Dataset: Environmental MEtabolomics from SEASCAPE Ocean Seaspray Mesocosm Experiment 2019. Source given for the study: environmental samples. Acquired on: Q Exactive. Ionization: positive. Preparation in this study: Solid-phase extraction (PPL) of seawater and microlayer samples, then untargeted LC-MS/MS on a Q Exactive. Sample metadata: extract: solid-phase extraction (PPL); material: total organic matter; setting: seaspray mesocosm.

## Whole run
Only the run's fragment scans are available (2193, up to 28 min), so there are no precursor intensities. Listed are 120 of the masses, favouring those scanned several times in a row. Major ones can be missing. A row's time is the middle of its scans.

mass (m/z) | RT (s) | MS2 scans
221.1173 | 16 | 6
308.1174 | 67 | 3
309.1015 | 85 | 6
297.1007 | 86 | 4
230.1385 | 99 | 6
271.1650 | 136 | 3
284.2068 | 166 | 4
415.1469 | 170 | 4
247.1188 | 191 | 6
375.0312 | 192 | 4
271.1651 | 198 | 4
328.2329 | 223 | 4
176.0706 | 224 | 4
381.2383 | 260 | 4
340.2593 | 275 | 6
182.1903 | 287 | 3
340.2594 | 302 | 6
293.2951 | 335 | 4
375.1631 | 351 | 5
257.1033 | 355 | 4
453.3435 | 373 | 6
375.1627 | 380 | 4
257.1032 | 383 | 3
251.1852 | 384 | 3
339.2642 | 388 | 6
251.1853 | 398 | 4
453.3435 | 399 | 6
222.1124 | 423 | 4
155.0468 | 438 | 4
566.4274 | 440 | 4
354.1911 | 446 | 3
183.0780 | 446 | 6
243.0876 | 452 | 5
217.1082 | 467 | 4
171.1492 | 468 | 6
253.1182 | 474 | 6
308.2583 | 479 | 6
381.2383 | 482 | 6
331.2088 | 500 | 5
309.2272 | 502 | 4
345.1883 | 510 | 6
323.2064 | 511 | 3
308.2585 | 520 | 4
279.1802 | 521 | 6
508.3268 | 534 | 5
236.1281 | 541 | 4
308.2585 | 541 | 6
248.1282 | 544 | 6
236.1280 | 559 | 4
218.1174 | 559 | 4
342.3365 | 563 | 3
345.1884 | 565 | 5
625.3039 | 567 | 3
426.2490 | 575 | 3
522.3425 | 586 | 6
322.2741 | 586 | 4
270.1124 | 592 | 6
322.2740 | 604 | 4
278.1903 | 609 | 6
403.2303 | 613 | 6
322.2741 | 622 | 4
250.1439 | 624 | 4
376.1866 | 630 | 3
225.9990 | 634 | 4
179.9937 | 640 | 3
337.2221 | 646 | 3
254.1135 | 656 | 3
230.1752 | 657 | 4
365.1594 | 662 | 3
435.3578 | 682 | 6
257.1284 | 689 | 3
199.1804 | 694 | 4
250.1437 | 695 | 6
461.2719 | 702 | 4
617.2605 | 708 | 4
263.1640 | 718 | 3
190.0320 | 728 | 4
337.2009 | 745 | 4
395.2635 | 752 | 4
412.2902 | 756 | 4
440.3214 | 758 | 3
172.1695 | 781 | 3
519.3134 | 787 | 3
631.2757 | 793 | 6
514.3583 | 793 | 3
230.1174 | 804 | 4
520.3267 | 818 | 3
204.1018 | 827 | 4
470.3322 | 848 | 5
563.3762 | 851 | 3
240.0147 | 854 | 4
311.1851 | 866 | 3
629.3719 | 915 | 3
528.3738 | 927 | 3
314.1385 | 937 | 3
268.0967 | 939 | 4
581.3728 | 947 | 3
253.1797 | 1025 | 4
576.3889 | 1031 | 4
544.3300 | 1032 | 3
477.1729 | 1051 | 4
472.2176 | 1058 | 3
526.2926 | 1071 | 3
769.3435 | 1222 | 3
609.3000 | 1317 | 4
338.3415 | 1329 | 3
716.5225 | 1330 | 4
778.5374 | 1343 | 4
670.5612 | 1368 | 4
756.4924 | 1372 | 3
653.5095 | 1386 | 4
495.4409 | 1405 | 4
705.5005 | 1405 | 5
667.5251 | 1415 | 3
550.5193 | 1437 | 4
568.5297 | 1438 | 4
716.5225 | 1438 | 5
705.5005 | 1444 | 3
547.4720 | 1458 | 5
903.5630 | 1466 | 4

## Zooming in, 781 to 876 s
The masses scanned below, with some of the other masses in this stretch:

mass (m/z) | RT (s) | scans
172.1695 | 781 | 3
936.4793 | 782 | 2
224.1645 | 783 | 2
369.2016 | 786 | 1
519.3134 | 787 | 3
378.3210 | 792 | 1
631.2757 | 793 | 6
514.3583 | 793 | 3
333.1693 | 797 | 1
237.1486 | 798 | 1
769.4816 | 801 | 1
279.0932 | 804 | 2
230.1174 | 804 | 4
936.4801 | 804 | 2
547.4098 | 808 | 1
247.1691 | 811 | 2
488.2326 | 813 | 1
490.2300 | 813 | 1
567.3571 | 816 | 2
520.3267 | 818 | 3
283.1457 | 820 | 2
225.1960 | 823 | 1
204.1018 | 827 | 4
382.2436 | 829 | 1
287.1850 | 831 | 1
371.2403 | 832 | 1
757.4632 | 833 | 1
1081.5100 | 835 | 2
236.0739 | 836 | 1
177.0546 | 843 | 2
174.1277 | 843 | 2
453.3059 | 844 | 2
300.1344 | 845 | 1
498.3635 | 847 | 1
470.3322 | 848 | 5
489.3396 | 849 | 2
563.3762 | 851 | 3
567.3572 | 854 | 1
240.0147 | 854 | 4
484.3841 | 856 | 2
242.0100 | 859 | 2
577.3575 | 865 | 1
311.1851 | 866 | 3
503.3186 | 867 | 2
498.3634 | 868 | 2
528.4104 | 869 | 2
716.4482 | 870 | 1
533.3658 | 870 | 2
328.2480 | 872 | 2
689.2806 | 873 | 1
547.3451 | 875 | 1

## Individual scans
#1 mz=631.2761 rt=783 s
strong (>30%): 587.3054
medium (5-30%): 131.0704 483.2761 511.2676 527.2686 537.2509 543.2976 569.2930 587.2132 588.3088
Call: By mass alone: 131.0704 C6H11O3+.

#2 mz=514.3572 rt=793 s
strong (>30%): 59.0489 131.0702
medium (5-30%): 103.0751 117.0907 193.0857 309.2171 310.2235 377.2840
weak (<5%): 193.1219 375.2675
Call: C24H52NO10+; most likely C24H48O10 as [M+NH4]+. No structure assigned. Estimated probability 0.96.
Peak formulas, by exact mass:
59.0489 = C3H7O+
103.0751 = C5H11O2+
117.0907 = C6H13O2+
131.0702 = C6H11O3+
193.0857 = C11H13O3+
193.1219 = C12H17O2+
Possible structures for C24H48O10 [M+NH4]+ (probability):
CC(O)COC(C)COC(C)COC(C)COC(C)COC(C)COC(C)COC(C)C(=O)O (in silico) (0.16)
CC(O)COC(C)COC(C)COC(C)C(=O)OC(C)COC(C)COC(C)COC(C)CO (0.08)
CC(O)COC(C)COC(C)COC(C)COC(C)COC(C)COC(C)COCCC(=O)O (0.04)
something else (0.72)

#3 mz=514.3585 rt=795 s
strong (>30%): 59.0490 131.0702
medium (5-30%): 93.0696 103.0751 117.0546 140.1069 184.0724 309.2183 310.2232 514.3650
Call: C24H52NO10+; most likely C24H48O10 as [M+NH4]+. No structure assigned. Estimated probability 0.93.
Peak formulas, by exact mass:
59.0490 = C3H7O+
93.0696 = C7H9+
103.0751 = C5H11O2+
117.0546 = C5H9O3+
131.0702 = C6H11O3+
Possible structures for C24H48O10 [M+NH4]+ (probability):
CC(O)COC(C)COC(C)COC(C)COC(C)COC(C)COC(C)COC(C)C(=O)O (in silico) (0.16)
CC(O)COC(C)COC(C)COC(C)C(=O)OC(C)COC(C)COC(C)COC(C)CO (0.08)
CC(O)COC(C)COC(C)COC(C)COC(C)COC(C)COC(C)COCCC(=O)O (0.04)
something else (0.72)

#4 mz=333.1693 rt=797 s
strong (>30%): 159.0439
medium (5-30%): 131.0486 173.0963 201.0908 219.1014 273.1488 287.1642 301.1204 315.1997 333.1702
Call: The ion is C19H25O5+. Estimated probability 0.98.
Peak formulas, by exact mass:
131.0486 = C9H7O+
159.0439 = C10H7O2+
173.0963 = C12H13O+
201.0908 = C13H13O2+
219.1014 = C13H15O3+
273.1488 = C17H21O3+ loss of C2H4O2
287.1642 = C18H23O3+ loss of CH2O2
333.1702 = C19H25O5+ precursor

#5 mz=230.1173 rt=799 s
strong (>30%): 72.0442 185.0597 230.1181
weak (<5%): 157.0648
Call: C14H16NO2+; most likely C14H15NO2 as [M+H]+. No structure assigned. Estimated probability 1.00.
Peak formulas, by exact mass:
72.0442 = C3H6NO+
157.0648 = C11H9O+ loss of C3H7NO
185.0597 = C12H9O2+ loss of C2H7N
230.1181 = C14H16NO2+ precursor
Possible structures for C14H15NO2 [M+H]+ (probability):
Cc1oc(-c2ccccc2)cc1C(=O)N(C)C (in silico) (0.15)
something else (0.85)

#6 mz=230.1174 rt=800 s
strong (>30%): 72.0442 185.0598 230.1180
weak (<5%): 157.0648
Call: C14H16NO2+; most likely C14H15NO2 as [M+H]+. No structure assigned. Estimated probability 1.00.
Peak formulas, by exact mass:
72.0442 = C3H6NO+
157.0648 = C11H9O+ loss of C3H7NO
185.0598 = C12H9O2+ loss of C2H7N
230.1180 = C14H16NO2+ precursor
Possible structures for C14H15NO2 [M+H]+ (probability):
Cc1oc(-c2ccccc2)cc1C(=O)N(C)C (in silico) (0.15)
something else (0.85)

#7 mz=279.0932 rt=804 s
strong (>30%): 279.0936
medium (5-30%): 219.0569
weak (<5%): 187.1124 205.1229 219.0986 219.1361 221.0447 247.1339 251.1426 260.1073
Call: The ion is C18H16OP+.

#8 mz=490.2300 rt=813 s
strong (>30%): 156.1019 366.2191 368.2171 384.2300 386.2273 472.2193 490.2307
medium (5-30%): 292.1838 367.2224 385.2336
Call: Neutral losses: H2O to 472.2193. By mass alone: 156.1019 C8H14NO2+.

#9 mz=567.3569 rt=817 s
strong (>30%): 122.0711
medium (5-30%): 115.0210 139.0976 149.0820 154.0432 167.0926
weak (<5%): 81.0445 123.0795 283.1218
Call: Ion formula probably C29H51N4O5S+. Estimated probability 0.54.
Peak formulas, by exact mass:
115.0210 = C5H7OS+
122.0711 = C6H8N3+
123.0795 = C8H11O+
139.0976 = C6H11N4+
149.0820 = C7H9N4+
154.0432 = C6H8N3S+
167.0926 = C7H11N4O+

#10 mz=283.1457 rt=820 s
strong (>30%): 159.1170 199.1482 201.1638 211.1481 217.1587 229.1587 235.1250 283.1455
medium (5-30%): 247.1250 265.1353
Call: Ion formula probably C16H24ClO2+. Estimated probability 0.59.
Peak formulas, by exact mass:
159.1170 = C12H15+
199.1482 = C15H19+
201.1638 = C15H21+ loss of CH3ClO2
211.1481 = C16H19+
217.1587 = C15H21O+ loss of CH3ClO
229.1587 = C16H21O+
235.1250 = C15H20Cl+ loss of CH4O2
247.1250 = C16H20Cl+ loss of 2 H2O
265.1353 = C16H22ClO+ loss of H2O
283.1455 = C16H24ClO2+ precursor

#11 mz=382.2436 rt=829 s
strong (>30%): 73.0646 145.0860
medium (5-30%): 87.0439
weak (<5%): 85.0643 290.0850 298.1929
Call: Tentative formulas, best first: C17H36NO8+, score 0.90. Top candidate: [M+NH4]+ of C17H32O8. Under C17H36NO8+: assigned ions: 145.0860 C7H13O3+, 87.0439 C4H7O2+, 73.0646 C4H9O+.

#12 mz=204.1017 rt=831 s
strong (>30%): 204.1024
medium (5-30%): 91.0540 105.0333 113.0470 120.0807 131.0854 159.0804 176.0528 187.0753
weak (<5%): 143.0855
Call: C12H14NO2+; most likely C12H13NO2 as [M+H]+. No structure assigned. Estimated probability 0.86.
Peak formulas, by exact mass:
91.0540 = C7H7+
105.0333 = C7H5O+ loss of C5H9NO
120.0807 = C8H10N+ loss of C4H4O2
131.0854 = C10H11+ loss of C2H3NO2
143.0855 = C11H11+ loss of CH3NO2
159.0804 = C11H11O+ loss of CH3NO
187.0753 = C12H11O2+ loss of NH3
204.1024 = C12H14NO2+ precursor

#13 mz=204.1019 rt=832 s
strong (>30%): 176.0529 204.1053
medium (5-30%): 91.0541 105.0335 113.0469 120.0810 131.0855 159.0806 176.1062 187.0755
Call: Neutral losses: NH3 to 187.0755, CH3NO to 159.0806. By mass alone: 131.0855 C10H11+, 120.0810 C8H10N+, 91.0541 C7H7+.

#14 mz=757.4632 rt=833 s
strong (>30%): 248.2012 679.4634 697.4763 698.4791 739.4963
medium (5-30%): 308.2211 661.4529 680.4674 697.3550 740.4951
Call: Ion formula probably C42H65N2O10+. A better scan would help confirm this.

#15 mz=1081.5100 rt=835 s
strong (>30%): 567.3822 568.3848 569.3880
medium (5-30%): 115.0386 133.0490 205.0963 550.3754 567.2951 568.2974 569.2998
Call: By mass alone: 115.0386 C5H7O3+.

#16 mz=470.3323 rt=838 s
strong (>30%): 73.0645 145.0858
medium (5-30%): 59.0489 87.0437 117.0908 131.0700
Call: C22H48NO9+; most likely C22H44O9 as [M+NH4]+. No structure assigned. Estimated probability 0.90.
Peak formulas, by exact mass:
59.0489 = C3H7O+
73.0645 = C4H9O+
87.0437 = C4H7O2+
117.0908 = C6H13O2+
131.0700 = C6H11O3+
145.0858 = C7H13O3+

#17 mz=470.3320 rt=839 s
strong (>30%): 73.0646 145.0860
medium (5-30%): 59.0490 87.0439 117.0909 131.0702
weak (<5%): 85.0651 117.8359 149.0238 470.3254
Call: C22H48NO9+; most likely C22H44O9 as [M+NH4]+. No structure assigned. Estimated probability 0.89.
Peak formulas, by exact mass:
59.0490 = C3H7O+
73.0646 = C4H9O+
87.0439 = C4H7O2+
117.0909 = C6H13O2+
131.0702 = C6H11O3+
145.0860 = C7H13O3+

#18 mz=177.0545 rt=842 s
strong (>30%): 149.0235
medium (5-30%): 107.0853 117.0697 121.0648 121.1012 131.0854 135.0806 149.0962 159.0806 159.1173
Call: [M+H-H2O]+ of C10H10O4; best candidate, uncertain: Monoethyl phthalate, CCOC(=O)c1ccccc1C(=O)O. Estimated probability 0.63.
Peak formulas, by exact mass:
121.0648 = C8H9O+ loss of C2O2
149.0235 = C8H5O3+ loss of C2H4
Possible structures for C10H10O4 [M+H-H2O]+ (probability):
Monoethyl phthalate, CCOC(=O)c1ccccc1C(=O)O (0.63)
something else (0.37)

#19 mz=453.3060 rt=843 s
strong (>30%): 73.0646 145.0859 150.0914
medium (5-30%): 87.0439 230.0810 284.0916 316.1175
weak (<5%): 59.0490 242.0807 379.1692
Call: Comes out with scan 16, and the two masses fit one molecule, C22H44O9, as [M+NH4]+ there and [M+H]+ here. So this ion is probably C22H45O9+.
Peak formulas, by exact mass:
59.0490 = C3H7O+
73.0646 = C4H9O+
87.0439 = C4H7O2+
145.0859 = C7H13O3+

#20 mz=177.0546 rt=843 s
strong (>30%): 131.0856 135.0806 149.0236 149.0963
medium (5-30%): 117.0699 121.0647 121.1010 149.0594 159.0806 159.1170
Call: [M+H-H2O]+ of C10H10O4; best candidate, uncertain: Monoethyl phthalate, CCOC(=O)c1ccccc1C(=O)O.

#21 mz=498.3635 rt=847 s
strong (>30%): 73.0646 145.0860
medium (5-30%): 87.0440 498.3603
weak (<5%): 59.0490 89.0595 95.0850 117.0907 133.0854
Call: Ion formula probably C24H52NO9+. This spectrum alone may not be enough to confirm it. Estimated probability 0.69.
Peak formulas, by exact mass:
73.0646 = C4H9O+
87.0440 = C4H7O2+
145.0860 = C7H13O3+
498.3603 = C24H52NO9+ precursor

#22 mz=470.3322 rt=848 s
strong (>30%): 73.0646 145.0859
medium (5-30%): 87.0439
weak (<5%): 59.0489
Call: C22H48NO9+; most likely C22H44O9 as [M+NH4]+. No structure assigned. Estimated probability 0.90.
Peak formulas, by exact mass:
73.0646 = C4H9O+
87.0439 = C4H7O2+
145.0859 = C7H13O3+

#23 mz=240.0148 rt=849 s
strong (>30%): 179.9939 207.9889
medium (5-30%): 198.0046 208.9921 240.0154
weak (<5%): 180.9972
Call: Likely methyl 2-(1,3-benzothiazol-2-ylsulfanyl)acetate, COC(=O)CSc1nc2ccccc2s1 (C10H9NO2S2, [M+H]+). Estimated probability 0.80.
Peak formulas, by exact mass:
179.9939 = C8H6NS2+ loss of C2H4O2
198.0046 = C8H8NOS2+ loss of C2H2O
207.9889 = C9H6NOS2+ loss of CH4O
240.0154 = C10H10NO2S2+ precursor
Possible structures for C10H9NO2S2 [M+H]+ (probability):
methyl 2-(1,3-benzothiazol-2-ylsulfanyl)acetate, COC(=O)CSc1nc2ccccc2s1 (0.80)
something else (0.20)

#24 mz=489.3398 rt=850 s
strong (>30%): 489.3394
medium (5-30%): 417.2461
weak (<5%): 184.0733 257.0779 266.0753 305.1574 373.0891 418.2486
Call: C24H50NaO8+; most likely C24H50O8 as [M+Na]+. No structure assigned. Estimated probability 0.76.
Peak formulas, by exact mass:
305.1574 = C12H26NaO7+
417.2461 = C19H38NaO8+ loss of C5H12
489.3394 = C24H50NaO8+ precursor
Possible structures for C24H50O8 [M+Na]+ (probability):
OCCCCCCCCCCCCOCCOCCOCCOCCOCCOCCO (0.22)
CCCCCCCCCCOCCOCCOCCOCCOCCOCCOCCO (0.18)
CCCCCCCCCCC(O)COCCOCCOCCOCCOCCOCCO (0.10)
CC(C)CCCCCCCOCCOCCOCCOCCOCCOCCOCCO (0.07)
something else (0.43)

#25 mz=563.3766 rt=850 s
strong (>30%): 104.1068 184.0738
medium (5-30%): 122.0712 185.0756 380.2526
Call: By mass alone: 122.0712 C6H8N3+, 104.1068 C5H14NO+. Often a marker: 104.1068 (choline); isomers are possible.

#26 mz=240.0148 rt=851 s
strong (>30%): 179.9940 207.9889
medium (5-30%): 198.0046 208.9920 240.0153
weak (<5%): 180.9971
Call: Likely methyl 2-(1,3-benzothiazol-2-ylsulfanyl)acetate, COC(=O)CSc1nc2ccccc2s1 (C10H9NO2S2, [M+H]+). Estimated probability 0.80.
Peak formulas, by exact mass:
179.9940 = C8H6NS2+ loss of C2H4O2
198.0046 = C8H8NOS2+ loss of C2H2O
207.9889 = C9H6NOS2+ loss of CH4O
240.0153 = C10H10NO2S2+ precursor
Possible structures for C10H9NO2S2 [M+H]+ (probability):
methyl 2-(1,3-benzothiazol-2-ylsulfanyl)acetate, COC(=O)CSc1nc2ccccc2s1 (0.80)
something else (0.20)

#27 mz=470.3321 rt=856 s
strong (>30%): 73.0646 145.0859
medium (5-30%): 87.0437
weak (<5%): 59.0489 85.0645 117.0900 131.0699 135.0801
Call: C22H48NO9+; most likely C22H44O9 as [M+NH4]+. No structure assigned. Estimated probability 0.90.
Peak formulas, by exact mass:
59.0489 = C3H7O+
73.0646 = C4H9O+
87.0437 = C4H7O2+
145.0859 = C7H13O3+

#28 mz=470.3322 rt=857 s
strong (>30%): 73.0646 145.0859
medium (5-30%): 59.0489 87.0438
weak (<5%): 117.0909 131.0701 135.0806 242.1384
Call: C22H48NO9+; most likely C22H44O9 as [M+NH4]+. No structure assigned. Estimated probability 0.90.
Peak formulas, by exact mass:
59.0489 = C3H7O+
73.0646 = C4H9O+
87.0438 = C4H7O2+
131.0701 = C6H11O3+
145.0859 = C7H13O3+

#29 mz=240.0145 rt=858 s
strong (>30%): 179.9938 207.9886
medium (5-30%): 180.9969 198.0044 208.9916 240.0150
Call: Likely methyl 2-(1,3-benzothiazol-2-ylsulfanyl)acetate, COC(=O)CSc1nc2ccccc2s1 (C10H9NO2S2, [M+H]+). Estimated probability 0.80. Class: Benzothiazoles.
Peak formulas, by exact mass:
179.9938 = C8H6NS2+ loss of C2H4O2
198.0044 = C8H8NOS2+ loss of C2H2O
207.9886 = C9H6NOS2+ loss of CH4O
240.0150 = C10H10NO2S2+ precursor
Possible structures for C10H9NO2S2 [M+H]+ (probability):
methyl 2-(1,3-benzothiazol-2-ylsulfanyl)acetate, COC(=O)CSc1nc2ccccc2s1 (0.80)
something else (0.20)

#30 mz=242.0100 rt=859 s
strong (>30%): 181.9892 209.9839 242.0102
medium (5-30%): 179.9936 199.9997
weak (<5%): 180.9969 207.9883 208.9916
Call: Neutral losses: CH4O to 209.9839, C2H4O2 to 181.9892.

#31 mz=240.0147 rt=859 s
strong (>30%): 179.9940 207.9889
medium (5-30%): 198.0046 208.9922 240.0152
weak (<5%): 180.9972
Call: Likely methyl 2-(1,3-benzothiazol-2-ylsulfanyl)acetate, COC(=O)CSc1nc2ccccc2s1 (C10H9NO2S2, [M+H]+). Estimated probability 0.80. Class: Benzothiazoles.
Peak formulas, by exact mass:
179.9940 = C8H6NS2+ loss of C2H4O2
198.0046 = C8H8NOS2+ loss of C2H2O
207.9889 = C9H6NOS2+ loss of CH4O
240.0152 = C10H10NO2S2+ precursor
Possible structures for C10H9NO2S2 [M+H]+ (probability):
methyl 2-(1,3-benzothiazol-2-ylsulfanyl)acetate, COC(=O)CSc1nc2ccccc2s1 (0.80)
something else (0.20)

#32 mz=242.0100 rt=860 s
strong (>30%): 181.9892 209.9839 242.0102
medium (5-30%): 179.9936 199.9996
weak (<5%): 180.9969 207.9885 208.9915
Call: Neutral losses: CH4O to 209.9839, C2H4O2 to 181.9892.

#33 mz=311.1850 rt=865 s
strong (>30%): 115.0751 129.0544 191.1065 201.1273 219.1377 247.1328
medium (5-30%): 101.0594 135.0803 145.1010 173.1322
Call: C17H27O5+; most likely C17H26O5 as [M+H]+. No structure assigned. Estimated probability 0.77.
Peak formulas, by exact mass:
101.0594 = C5H9O2+
115.0751 = C6H11O2+
129.0544 = C6H9O3+
135.0803 = C9H11O+
145.1010 = C11H13+
173.1322 = C13H17+
191.1065 = C12H15O2+
201.1273 = C14H17O+
219.1377 = C14H19O2+ loss of C3H8O3
247.1328 = C15H19O3+

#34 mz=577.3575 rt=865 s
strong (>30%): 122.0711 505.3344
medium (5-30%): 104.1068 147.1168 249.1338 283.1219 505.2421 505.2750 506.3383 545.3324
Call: By mass alone: 147.1168 C11H15+, 122.0711 C6H8N3+, 104.1068 C5H14NO+.

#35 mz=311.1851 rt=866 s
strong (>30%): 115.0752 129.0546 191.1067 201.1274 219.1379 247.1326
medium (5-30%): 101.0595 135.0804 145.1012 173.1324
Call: C17H27O5+; most likely C17H26O5 as [M+H]+. No structure assigned. Estimated probability 0.77.
Peak formulas, by exact mass:
101.0595 = C5H9O2+
115.0752 = C6H11O2+
129.0546 = C6H9O3+
135.0804 = C9H11O+
145.1012 = C11H13+
173.1324 = C13H17+
191.1067 = C12H15O2+
201.1274 = C14H17O+
219.1379 = C14H19O2+ loss of C3H8O3
247.1326 = C15H19O3+

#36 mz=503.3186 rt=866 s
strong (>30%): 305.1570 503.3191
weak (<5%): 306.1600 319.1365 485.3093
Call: C24H48NaO9+; most likely C24H48O9 as [M+Na]+. No structure assigned. A better scan would help confirm this. Estimated probability 0.78.
Peak formulas, by exact mass:
305.1570 = C12H26NaO7+
319.1365 = C12H24NaO8+
485.3093 = C24H46NaO8+ loss of H2O
503.3191 = C24H48NaO9+ precursor

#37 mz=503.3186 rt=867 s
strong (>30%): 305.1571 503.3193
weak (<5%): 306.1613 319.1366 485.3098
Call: C24H48NaO9+; most likely C24H48O9 as [M+Na]+. No structure assigned. A better scan would help confirm this. Estimated probability 0.78.
Peak formulas, by exact mass:
305.1571 = C12H26NaO7+
319.1366 = C12H24NaO8+
503.3193 = C24H48NaO9+ precursor

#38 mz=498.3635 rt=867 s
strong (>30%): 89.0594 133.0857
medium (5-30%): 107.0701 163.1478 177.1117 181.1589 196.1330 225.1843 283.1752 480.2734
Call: Appears at about the same time as scan 36, and the two masses fit one molecule, C24H48O9, as [M+Na]+ there and [M+NH4]+ here. The ion is then C24H52NO9+.
Peak formulas, by exact mass:
89.0594 = C4H9O2+
107.0701 = C4H11O3+
133.0857 = C6H13O3+
163.1478 = C12H19+
177.1117 = C8H17O4+
181.1589 = C12H21O+
196.1330 = C11H18NO2+
225.1843 = C14H25O2+
283.1752 = C12H27O7+

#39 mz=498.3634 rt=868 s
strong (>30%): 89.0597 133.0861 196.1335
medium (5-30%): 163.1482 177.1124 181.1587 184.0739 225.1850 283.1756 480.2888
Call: Elutes with scan 36, and the two masses fit one molecule, C24H48O9, as [M+Na]+ there and [M+NH4]+ here. So this ion is probably C24H52NO9+.
Peak formulas, by exact mass:
89.0597 = C4H9O2+
133.0861 = C6H13O3+
163.1482 = C12H19+
177.1124 = C8H17O4+
181.1587 = C12H21O+
196.1335 = C11H18NO2+
225.1850 = C14H25O2+
283.1756 = C12H27O7+

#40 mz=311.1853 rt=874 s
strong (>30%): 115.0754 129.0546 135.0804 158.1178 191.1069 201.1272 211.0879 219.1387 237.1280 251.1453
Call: Ion formula probably C17H27O5+. Estimated probability 0.82.
Peak formulas, by exact mass:
115.0754 = C6H11O2+
129.0546 = C6H9O3+
135.0804 = C9H11O+
191.1069 = C12H15O2+
201.1272 = C14H17O+
219.1387 = C14H19O2+ loss of C3H8O3
Possible structures for C17H26O5 [M+H]+ (probability):
3-O-Ethyllactarolide B, CCOC1(C)CC2=C(C(=O)OC2O)C(O)C2CC(C)(C)CC21 (0.14)
3-O-Ethyllactarolide A, CCOC1(C)CC2=C(C(O)OC2=O)C(O)C2CC(C)(C)CC21 (0.07)
something else (0.79)

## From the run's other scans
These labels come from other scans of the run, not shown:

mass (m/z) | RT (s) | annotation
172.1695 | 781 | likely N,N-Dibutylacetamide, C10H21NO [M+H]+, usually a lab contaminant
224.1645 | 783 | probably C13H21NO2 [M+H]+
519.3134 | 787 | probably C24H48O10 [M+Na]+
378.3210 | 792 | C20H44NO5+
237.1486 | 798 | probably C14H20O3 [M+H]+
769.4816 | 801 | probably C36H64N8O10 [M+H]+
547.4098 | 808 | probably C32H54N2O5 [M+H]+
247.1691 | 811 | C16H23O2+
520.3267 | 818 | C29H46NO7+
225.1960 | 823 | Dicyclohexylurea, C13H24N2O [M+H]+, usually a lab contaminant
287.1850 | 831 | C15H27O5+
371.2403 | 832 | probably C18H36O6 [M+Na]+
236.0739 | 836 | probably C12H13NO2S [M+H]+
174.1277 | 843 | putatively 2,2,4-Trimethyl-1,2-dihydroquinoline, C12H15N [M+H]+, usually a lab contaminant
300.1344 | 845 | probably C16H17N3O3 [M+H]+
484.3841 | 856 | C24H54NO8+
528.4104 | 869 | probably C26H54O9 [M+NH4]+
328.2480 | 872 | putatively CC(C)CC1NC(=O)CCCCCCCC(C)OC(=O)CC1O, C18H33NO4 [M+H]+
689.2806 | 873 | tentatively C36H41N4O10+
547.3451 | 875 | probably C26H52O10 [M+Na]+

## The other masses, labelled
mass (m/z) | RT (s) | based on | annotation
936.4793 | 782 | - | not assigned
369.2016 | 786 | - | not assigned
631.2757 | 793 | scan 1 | not assigned
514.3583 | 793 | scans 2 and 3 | probably C24H48O10 [M+NH4]+
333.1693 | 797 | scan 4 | C19H25O5+
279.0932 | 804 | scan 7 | probably C18H16OP+
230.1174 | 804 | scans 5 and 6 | probably C14H15NO2 [M+H]+
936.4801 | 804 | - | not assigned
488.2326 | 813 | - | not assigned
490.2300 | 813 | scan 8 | not assigned
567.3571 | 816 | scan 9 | tentatively C29H51N4O5S+
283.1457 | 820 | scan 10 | tentatively C16H24ClO2+
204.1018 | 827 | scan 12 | probably C12H13NO2 [M+H]+
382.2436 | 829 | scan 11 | not assigned
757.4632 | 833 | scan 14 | tentatively C42H65N2O10+
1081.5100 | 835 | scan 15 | not assigned
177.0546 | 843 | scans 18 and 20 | tentatively Monoethyl phthalate, C10H10O4 [M+H-H2O]+, usually a lab contaminant
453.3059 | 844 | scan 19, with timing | probably [M+H]+ of the molecule that gives 470.3322 (C22H44O9)
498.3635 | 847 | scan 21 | tentatively C24H52NO9+
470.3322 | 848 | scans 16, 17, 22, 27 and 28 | probably C22H44O9 [M+NH4]+
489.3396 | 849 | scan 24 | probably C24H50O8 [M+Na]+
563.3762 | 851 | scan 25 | not assigned
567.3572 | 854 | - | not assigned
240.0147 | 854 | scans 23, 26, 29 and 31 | likely methyl 2-(1,3-benzothiazol-2-ylsulfanyl)acetate, C10H9NO2S2 [M+H]+, usually a lab contaminant
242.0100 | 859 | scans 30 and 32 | not assigned
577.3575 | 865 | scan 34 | not assigned
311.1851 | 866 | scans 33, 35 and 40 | probably C17H26O5 [M+H]+
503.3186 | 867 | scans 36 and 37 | probably C24H48O9 [M+Na]+
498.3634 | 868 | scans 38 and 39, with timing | probably [M+NH4]+ of the molecule that gives 503.3186 (C24H48O9)
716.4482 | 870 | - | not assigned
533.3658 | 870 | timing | probably [M+Na]+ of the molecule that gives 528.4104 (C26H54O9)

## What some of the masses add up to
- At 848 s, 2 masses probably come from one molecule, C22H44O9: 470.3322 [M+NH4]+ and 453.3059 [M+H]+.
- At 867 s, 2 masses probably come from one molecule, C24H48O9: 503.3186 [M+Na]+ and 498.3634 [M+NH4]+.
- At 869 s, 2 masses probably come from one molecule, C26H54O9: 528.4104 [M+NH4]+ and 533.3658 [M+Na]+.